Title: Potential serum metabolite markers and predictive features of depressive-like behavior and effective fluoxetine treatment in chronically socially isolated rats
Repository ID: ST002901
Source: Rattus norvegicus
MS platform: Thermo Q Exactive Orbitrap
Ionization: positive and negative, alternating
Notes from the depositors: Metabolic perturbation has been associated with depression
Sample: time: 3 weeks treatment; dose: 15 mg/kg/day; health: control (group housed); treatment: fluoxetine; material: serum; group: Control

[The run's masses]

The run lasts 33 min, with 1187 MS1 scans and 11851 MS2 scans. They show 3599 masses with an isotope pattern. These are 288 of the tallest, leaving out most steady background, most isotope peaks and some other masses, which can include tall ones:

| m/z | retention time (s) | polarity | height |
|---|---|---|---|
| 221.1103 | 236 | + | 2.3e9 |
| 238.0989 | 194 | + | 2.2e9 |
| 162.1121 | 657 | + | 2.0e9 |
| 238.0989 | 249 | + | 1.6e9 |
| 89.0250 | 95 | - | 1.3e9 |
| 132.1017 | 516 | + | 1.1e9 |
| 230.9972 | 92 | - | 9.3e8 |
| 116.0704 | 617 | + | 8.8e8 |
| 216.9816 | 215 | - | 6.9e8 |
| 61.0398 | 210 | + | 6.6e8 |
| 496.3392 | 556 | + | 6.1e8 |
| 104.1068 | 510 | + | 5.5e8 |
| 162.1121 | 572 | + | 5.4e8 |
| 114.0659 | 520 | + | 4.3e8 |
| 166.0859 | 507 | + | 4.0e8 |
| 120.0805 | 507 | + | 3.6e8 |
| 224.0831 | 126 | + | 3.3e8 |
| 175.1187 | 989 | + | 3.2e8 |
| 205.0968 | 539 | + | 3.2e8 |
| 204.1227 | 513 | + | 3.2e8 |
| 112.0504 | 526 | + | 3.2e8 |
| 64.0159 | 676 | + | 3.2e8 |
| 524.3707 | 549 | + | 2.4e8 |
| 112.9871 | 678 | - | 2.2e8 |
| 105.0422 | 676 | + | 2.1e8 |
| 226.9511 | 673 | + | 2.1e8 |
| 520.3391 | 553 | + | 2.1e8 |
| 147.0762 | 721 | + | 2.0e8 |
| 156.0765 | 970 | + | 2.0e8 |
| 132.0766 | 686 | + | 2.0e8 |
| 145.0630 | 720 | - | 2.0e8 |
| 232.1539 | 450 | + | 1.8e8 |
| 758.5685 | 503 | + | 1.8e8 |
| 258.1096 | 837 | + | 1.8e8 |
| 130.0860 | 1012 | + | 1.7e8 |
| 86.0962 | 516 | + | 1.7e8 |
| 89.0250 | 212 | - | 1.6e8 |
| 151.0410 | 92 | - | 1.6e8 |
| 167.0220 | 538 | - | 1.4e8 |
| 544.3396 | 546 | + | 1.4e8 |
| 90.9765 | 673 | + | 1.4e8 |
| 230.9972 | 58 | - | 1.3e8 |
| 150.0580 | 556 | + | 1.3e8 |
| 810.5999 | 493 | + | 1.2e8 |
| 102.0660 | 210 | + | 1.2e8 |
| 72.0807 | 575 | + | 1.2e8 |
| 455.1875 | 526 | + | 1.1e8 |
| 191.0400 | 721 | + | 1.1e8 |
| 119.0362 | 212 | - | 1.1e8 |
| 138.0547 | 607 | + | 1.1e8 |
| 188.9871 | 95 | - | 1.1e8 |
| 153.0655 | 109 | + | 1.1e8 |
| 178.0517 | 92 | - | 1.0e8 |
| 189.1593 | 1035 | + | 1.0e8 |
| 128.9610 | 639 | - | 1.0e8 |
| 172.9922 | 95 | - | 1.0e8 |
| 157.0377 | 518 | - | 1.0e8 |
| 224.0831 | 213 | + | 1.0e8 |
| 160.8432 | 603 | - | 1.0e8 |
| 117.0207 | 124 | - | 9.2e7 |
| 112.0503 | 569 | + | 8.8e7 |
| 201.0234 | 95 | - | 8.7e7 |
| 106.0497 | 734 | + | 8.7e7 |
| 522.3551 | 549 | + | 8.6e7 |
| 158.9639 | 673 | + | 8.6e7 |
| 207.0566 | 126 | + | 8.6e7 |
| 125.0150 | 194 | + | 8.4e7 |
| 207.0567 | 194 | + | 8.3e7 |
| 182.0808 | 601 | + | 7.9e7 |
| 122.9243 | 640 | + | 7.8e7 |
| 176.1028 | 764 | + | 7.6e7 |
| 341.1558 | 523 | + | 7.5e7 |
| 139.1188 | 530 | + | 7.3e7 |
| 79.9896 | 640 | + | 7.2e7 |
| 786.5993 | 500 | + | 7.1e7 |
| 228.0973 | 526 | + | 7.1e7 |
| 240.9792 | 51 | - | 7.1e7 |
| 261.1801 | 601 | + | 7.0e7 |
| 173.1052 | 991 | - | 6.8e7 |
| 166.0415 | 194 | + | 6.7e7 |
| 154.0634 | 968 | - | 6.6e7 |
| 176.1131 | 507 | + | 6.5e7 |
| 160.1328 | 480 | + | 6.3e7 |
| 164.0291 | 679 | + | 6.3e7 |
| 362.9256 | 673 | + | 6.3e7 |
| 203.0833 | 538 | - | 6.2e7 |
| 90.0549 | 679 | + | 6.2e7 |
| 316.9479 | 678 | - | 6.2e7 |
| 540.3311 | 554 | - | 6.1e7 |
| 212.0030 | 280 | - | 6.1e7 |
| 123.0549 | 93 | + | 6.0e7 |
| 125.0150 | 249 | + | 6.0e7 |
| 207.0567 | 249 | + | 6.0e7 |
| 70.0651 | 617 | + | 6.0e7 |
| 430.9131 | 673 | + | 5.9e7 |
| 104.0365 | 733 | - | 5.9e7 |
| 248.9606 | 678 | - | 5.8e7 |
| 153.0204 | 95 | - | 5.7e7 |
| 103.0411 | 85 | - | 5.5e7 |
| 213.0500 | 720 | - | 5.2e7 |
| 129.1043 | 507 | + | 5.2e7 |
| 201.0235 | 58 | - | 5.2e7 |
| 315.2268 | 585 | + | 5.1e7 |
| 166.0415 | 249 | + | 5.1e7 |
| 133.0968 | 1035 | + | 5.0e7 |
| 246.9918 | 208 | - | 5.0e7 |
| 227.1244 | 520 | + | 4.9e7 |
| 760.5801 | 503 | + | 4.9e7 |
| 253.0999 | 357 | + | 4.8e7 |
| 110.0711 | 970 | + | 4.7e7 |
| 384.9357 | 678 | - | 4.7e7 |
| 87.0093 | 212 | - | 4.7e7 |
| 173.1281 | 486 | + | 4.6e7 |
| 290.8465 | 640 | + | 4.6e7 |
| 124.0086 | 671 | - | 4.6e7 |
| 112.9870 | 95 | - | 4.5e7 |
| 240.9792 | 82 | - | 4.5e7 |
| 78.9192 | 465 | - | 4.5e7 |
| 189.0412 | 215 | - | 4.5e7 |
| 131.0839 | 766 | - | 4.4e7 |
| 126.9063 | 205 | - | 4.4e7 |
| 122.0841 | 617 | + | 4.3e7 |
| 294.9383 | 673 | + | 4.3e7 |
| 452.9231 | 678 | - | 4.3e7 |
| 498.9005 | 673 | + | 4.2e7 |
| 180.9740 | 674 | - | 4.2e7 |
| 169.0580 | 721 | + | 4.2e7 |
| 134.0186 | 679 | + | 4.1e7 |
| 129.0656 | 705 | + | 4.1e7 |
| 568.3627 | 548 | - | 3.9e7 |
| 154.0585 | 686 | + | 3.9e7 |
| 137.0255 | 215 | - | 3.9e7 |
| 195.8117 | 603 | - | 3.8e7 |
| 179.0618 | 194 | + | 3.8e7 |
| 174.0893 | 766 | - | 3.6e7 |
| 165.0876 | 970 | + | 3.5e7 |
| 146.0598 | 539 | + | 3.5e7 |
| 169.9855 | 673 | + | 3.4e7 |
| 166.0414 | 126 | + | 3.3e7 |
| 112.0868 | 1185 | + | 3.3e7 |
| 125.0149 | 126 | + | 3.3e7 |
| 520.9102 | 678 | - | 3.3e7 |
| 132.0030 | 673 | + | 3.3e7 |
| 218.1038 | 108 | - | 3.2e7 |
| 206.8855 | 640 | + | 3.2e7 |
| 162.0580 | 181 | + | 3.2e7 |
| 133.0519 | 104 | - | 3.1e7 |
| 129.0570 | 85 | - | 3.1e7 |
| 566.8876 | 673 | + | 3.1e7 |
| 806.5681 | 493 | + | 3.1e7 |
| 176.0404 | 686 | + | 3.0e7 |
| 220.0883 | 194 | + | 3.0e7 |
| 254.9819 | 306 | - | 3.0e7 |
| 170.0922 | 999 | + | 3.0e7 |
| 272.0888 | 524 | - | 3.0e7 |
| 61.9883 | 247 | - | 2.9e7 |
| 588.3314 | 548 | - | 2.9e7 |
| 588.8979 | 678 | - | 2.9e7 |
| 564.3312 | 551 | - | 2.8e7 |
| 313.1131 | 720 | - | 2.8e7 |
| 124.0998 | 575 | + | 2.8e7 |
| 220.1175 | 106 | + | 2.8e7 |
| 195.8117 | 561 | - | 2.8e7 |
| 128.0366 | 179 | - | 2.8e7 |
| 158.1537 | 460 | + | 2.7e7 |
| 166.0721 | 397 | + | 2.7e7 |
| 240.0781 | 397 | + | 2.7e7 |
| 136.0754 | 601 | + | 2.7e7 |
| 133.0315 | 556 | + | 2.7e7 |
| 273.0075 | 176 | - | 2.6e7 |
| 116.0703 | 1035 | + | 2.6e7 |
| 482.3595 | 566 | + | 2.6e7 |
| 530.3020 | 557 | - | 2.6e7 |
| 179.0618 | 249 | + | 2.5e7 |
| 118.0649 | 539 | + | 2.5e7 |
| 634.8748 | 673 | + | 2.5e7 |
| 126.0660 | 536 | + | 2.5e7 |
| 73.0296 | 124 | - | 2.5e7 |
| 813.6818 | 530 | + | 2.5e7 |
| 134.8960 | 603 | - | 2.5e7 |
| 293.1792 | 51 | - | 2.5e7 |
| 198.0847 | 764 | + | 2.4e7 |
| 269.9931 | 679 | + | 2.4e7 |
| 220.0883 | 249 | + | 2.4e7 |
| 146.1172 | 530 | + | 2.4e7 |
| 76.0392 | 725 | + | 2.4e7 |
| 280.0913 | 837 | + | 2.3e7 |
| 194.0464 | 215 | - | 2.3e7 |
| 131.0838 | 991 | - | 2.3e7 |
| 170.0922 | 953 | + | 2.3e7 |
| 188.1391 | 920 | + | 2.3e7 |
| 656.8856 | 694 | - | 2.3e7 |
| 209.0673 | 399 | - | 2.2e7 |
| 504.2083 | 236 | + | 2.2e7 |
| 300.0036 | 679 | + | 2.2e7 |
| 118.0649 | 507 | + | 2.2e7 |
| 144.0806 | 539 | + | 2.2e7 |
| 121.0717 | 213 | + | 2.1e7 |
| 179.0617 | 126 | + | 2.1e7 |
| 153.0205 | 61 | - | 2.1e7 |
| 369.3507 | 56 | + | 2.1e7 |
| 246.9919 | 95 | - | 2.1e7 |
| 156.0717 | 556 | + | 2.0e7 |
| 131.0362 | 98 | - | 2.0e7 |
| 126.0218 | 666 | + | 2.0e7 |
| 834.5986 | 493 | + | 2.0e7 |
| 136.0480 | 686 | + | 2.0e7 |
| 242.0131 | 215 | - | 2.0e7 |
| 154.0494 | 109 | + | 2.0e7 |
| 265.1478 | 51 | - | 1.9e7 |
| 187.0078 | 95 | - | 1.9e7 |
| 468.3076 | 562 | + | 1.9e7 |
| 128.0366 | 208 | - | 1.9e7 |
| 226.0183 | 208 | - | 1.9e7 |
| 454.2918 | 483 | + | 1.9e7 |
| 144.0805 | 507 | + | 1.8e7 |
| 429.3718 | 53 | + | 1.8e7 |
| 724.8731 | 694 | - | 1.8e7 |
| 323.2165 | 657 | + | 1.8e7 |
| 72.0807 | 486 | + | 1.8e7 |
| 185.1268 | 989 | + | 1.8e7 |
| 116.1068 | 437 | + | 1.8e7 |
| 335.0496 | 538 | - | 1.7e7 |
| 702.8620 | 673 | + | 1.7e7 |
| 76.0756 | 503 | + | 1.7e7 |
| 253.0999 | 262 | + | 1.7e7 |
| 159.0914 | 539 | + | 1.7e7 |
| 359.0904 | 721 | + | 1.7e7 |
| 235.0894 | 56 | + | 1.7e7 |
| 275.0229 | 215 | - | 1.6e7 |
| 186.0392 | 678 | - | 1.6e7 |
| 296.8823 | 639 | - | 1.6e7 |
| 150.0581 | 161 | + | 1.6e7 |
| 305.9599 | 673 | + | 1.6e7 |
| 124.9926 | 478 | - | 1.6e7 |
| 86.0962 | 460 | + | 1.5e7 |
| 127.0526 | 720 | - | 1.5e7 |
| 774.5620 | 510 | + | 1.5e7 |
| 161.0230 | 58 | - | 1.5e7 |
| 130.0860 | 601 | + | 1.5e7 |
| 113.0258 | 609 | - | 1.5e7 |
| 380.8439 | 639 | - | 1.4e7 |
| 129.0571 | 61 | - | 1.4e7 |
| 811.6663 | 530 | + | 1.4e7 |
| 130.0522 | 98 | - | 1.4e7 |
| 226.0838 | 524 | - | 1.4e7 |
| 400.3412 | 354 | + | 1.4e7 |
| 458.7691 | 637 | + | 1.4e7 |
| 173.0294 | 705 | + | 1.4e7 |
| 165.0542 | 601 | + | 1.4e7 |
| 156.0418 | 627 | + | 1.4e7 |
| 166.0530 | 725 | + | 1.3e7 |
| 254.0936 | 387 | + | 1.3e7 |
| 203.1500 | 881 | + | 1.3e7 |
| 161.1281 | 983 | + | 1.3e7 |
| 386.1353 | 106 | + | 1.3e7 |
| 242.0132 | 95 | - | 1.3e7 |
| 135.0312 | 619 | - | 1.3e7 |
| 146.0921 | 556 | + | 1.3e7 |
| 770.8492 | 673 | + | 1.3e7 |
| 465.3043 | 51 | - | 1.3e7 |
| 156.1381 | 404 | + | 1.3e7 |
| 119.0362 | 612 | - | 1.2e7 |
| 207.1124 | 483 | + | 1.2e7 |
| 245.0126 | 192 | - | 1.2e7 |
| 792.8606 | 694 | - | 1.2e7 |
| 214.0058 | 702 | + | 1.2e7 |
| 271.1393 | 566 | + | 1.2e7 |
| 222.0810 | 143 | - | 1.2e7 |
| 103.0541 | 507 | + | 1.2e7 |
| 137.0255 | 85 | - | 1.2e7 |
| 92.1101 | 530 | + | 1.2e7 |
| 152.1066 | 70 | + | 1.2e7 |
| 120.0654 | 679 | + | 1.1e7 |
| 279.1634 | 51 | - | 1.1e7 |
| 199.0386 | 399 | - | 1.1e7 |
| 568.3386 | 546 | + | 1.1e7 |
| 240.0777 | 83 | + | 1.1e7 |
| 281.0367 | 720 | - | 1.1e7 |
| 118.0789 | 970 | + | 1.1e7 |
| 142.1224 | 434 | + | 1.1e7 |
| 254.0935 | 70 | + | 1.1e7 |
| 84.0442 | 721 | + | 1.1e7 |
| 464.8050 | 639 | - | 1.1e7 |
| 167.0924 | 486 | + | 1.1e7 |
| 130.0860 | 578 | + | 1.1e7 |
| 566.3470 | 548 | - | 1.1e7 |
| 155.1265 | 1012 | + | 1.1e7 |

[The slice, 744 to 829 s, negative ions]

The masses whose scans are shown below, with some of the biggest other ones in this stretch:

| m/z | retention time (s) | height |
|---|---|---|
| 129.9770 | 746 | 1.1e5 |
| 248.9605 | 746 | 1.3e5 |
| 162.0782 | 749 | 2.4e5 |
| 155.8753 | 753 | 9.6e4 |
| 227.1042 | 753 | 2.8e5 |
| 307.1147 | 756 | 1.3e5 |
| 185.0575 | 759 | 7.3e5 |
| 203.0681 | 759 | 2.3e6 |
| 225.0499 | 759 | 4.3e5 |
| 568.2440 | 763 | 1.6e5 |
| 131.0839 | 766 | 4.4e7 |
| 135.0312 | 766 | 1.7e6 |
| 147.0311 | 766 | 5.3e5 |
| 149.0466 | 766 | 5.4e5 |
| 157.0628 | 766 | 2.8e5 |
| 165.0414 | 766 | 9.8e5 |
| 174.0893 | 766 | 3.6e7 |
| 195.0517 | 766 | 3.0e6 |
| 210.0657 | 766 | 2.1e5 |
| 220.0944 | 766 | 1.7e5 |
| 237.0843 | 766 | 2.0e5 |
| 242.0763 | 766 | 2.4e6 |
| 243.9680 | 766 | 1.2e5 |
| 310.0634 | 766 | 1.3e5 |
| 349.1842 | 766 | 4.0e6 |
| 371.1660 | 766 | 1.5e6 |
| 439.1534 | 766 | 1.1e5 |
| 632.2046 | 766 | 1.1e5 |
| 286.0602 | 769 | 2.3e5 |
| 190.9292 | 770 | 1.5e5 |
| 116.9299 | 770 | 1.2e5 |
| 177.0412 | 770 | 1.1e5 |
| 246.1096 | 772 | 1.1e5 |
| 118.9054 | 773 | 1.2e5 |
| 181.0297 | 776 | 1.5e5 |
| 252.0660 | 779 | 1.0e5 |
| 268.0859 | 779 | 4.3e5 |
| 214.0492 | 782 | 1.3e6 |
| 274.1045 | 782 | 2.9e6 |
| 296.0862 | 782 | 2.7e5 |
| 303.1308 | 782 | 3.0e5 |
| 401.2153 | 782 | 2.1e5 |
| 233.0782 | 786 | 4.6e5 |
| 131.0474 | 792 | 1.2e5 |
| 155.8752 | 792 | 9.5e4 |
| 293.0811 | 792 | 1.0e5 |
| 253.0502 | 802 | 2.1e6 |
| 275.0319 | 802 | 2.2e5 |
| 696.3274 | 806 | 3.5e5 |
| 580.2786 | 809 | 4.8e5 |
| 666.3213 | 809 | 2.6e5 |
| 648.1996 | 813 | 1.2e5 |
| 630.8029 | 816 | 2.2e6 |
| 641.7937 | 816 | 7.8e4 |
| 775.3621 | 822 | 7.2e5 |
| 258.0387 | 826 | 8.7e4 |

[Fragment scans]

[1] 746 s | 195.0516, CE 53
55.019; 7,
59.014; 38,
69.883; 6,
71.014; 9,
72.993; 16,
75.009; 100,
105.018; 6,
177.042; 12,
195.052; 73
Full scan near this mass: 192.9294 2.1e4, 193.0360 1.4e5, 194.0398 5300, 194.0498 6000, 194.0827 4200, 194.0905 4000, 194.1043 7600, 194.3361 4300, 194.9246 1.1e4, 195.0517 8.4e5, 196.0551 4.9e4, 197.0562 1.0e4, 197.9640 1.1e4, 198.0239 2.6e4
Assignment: Mass differences fit H2O to 177.042. Ion formula C6H11O7-; adduct and structure open.

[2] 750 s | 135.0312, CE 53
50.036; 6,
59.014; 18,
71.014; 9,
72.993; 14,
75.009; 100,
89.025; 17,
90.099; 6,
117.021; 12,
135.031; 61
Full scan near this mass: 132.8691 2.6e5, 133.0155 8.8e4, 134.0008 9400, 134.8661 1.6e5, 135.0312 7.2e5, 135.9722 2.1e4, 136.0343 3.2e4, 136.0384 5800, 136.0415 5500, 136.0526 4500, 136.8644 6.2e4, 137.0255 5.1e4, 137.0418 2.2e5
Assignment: Mass differences fit H2O to 117.021.

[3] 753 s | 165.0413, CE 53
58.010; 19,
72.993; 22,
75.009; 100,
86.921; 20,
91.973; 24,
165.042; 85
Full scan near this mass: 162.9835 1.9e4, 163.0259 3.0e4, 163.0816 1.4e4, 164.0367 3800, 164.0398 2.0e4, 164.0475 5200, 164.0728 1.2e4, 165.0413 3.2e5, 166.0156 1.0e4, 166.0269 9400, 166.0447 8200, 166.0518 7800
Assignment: Ion formula probably C6H5N4O2-. Much of the strong signal is not assigned to this ion.

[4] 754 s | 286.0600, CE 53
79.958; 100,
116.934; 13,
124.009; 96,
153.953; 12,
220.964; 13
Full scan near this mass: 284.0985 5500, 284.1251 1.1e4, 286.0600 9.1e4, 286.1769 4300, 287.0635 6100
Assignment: Likely inorganic or metal-containing ion.

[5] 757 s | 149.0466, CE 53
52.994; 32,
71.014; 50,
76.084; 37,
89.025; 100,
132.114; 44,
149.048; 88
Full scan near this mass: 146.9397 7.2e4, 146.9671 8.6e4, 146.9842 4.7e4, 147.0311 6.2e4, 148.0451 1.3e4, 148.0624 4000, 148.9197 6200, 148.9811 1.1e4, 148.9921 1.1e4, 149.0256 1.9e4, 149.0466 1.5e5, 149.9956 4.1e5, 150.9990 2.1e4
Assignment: Ion formula probably C6H5N4O-. Much of the strong signal is not assigned to this ion.

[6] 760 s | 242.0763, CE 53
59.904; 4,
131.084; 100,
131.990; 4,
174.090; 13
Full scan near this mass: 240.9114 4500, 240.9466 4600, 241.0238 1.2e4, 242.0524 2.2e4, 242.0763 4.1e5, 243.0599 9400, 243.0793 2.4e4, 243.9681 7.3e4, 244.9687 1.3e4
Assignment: Ion formula probably C7H13N3NaO5-. Another ion of the same compound would help confirm this.

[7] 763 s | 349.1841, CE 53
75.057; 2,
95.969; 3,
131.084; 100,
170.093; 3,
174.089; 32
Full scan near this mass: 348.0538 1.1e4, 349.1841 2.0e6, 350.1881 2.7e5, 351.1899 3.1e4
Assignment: Ion formula probably C12H25N6O6-. This scan alone may not settle the call.

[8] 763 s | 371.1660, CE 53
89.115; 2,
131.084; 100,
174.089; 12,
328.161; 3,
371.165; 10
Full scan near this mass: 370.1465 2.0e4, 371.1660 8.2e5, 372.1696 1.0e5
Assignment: Ion formula probably C12H24N6NaO6-. Another ion of the same compound would help confirm this.

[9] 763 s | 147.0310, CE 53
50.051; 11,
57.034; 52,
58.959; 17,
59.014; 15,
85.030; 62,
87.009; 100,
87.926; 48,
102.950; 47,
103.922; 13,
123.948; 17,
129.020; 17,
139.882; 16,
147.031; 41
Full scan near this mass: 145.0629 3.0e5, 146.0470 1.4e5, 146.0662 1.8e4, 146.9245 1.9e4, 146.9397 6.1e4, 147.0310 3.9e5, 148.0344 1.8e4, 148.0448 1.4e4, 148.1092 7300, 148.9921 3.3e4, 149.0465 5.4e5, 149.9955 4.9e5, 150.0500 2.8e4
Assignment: Ion formula C5H7O5-; adduct and structure open.

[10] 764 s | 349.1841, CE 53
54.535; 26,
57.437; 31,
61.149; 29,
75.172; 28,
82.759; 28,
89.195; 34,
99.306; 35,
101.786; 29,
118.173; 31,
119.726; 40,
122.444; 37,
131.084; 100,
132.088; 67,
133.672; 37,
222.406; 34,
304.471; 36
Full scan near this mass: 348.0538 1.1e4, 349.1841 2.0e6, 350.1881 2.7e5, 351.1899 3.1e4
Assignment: Ion formula probably C12H25N6O6-. This scan alone may not settle the call. Much of the strong signal is not assigned to this ion.

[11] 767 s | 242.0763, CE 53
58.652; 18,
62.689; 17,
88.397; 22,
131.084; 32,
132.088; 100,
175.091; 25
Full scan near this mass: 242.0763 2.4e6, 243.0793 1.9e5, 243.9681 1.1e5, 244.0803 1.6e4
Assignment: Ion formula probably C7H13N3NaO5-. Another ion of the same compound would help confirm this.

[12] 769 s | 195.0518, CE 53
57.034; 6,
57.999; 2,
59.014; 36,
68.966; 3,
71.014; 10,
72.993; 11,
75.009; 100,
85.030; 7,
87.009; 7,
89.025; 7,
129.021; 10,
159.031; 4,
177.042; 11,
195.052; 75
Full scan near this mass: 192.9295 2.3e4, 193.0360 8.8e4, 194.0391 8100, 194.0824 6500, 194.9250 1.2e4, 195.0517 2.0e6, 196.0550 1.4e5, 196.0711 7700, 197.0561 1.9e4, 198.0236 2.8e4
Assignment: Mass differences fit H2O to 177.042. Ion formula C6H11O7-; adduct and structure open.

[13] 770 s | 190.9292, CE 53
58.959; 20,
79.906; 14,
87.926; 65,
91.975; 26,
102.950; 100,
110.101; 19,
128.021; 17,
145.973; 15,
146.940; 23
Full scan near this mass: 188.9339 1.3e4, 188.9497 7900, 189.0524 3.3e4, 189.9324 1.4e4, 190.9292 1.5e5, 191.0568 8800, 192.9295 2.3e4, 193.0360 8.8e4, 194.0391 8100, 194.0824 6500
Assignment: Likely inorganic or metal-containing ion.

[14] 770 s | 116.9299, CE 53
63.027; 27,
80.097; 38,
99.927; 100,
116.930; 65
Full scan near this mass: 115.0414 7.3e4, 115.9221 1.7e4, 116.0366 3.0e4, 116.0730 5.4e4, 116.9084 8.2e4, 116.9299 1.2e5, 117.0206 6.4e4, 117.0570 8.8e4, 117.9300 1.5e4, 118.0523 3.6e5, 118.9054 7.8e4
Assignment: Likely inorganic or metal-containing ion. This scan alone may not settle the call. The spectrum may be mixed.

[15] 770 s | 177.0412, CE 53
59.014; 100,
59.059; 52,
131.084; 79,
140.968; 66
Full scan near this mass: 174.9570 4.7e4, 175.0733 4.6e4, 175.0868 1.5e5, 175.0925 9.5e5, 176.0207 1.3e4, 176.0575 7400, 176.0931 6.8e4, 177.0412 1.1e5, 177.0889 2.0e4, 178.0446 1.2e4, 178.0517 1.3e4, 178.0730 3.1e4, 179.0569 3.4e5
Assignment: Ion formula probably C7H5N4O2-. Much of the strong signal is not assigned to this ion.

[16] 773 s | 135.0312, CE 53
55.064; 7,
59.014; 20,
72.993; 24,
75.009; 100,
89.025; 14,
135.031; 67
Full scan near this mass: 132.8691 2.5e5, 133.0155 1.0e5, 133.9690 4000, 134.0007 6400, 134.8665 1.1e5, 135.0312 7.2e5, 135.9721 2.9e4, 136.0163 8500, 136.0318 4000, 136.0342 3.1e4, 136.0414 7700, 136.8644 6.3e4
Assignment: No annotation.

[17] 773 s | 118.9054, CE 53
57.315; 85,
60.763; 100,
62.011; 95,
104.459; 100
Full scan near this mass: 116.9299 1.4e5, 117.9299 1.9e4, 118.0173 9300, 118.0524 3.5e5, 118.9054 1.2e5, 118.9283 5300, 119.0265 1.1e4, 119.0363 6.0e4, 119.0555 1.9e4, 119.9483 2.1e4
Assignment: Likely inorganic or metal-containing ion. This scan alone may not settle the call.

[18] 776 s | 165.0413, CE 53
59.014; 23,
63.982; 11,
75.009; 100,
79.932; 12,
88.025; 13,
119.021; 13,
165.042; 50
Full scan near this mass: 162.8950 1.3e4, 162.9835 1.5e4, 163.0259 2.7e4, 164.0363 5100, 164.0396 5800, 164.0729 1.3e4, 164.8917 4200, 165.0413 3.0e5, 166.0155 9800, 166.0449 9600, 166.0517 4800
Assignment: Unknown.

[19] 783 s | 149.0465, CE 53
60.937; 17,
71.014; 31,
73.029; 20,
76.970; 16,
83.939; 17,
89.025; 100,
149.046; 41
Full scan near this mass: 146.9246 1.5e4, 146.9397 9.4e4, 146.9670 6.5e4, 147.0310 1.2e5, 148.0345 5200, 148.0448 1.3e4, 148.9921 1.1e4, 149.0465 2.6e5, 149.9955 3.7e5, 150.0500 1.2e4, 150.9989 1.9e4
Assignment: Mass differences fit C2H4O2 to 89.025. Ion formula probably C5H9O5-.

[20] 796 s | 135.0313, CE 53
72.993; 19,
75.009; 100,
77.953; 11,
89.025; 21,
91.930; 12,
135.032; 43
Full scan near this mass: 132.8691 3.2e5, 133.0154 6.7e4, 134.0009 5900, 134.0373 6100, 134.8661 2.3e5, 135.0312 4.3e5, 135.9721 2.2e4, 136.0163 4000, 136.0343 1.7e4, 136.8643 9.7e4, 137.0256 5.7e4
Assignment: Mass differences fit CH2O2 to 89.025.

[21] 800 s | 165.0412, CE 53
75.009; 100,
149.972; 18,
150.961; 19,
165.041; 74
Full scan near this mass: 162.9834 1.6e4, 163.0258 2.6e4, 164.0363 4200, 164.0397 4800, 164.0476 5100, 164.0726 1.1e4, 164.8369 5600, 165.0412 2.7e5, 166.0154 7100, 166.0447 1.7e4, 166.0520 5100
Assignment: Ion formula probably C6H5N4O2-. Much of the strong signal is not assigned to this ion.

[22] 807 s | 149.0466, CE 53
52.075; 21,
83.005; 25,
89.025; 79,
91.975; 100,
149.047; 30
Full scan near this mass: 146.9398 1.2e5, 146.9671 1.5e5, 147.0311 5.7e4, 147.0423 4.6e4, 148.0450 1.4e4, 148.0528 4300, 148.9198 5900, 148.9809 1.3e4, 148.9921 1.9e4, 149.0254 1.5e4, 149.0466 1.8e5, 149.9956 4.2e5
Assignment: Ion formula probably C6H5N4O-. Much of the strong signal is not assigned to this ion.

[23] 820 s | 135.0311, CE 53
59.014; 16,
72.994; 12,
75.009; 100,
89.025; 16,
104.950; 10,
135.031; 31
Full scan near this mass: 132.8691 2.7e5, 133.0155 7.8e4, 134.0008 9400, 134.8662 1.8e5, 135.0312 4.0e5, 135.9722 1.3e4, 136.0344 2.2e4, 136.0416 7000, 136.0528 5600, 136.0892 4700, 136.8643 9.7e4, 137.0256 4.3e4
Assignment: Ion formula probably C5H3N4O-. This scan alone may not settle the call.

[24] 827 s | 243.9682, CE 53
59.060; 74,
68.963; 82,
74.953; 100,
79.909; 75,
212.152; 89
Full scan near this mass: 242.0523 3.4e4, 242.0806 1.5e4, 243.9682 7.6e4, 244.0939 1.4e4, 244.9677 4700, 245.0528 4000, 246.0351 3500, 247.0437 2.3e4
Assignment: Likely inorganic or metal-containing ion.

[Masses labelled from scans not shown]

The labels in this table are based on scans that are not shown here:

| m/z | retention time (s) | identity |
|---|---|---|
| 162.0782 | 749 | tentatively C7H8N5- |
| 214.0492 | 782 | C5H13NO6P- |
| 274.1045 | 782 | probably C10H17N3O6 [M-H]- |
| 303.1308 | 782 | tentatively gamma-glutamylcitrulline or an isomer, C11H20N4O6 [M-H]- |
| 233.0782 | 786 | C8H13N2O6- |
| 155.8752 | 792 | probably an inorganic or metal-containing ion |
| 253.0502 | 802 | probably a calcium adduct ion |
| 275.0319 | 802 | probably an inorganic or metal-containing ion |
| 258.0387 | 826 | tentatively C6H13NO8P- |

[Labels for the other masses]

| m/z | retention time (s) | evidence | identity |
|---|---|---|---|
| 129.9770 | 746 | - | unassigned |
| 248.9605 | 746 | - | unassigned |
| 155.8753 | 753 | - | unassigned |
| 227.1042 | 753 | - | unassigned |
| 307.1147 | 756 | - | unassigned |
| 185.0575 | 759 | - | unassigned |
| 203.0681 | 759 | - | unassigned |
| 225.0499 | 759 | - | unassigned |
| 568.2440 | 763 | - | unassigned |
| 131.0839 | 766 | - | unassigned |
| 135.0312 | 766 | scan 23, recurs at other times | tentatively C5H3N4O- (perhaps background, or a peak's tail) |
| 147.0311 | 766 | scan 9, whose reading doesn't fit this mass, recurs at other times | unassigned (perhaps background, or a peak's tail) |
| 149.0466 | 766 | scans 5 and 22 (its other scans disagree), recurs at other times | tentatively C6H5N4O- (the spectrum may be mixed) (perhaps background, or a peak's tail) |
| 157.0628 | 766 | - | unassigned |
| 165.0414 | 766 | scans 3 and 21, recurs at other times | tentatively C6H5N4O2- (the spectrum may be mixed) (perhaps background, or a peak's tail) |
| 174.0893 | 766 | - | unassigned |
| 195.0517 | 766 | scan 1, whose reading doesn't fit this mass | unassigned |
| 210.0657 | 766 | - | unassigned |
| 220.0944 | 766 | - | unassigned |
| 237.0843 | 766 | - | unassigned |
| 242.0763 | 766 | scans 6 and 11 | tentatively C7H13N3NaO5- |
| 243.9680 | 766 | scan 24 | probably an inorganic or metal-containing ion |
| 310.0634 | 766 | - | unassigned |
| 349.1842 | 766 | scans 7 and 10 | tentatively C12H25N6O6- |
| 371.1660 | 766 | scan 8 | tentatively C12H24N6NaO6- |
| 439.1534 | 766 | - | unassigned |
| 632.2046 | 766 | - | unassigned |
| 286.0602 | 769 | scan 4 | probably an inorganic or metal-containing ion |
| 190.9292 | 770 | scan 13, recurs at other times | probably an inorganic or metal-containing ion (perhaps background, or a peak's tail) |
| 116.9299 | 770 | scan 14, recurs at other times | probably an inorganic or metal-containing ion (perhaps background, or a peak's tail) |
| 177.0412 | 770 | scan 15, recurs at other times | tentatively C7H5N4O2- (the spectrum may be mixed) (perhaps background, or a peak's tail) |
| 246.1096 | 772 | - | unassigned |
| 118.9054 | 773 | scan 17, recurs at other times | probably an inorganic or metal-containing ion (perhaps background, or a peak's tail) |
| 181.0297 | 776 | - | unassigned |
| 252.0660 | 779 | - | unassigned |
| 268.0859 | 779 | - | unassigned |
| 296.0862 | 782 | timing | probably [M+Na-2H]- of the molecule that gives 274.1045 (C10H17N3O6) |
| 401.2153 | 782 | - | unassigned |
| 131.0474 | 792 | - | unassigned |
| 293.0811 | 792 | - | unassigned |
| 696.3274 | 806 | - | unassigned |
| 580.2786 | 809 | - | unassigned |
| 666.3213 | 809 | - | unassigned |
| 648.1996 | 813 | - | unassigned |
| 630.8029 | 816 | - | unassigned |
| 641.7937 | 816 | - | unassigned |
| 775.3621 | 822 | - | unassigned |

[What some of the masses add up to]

- At 782 s, 2 masses probably come from one molecule, C10H17N3O6: 274.1045 [M-H]- and 296.0862 [M+Na-2H]-.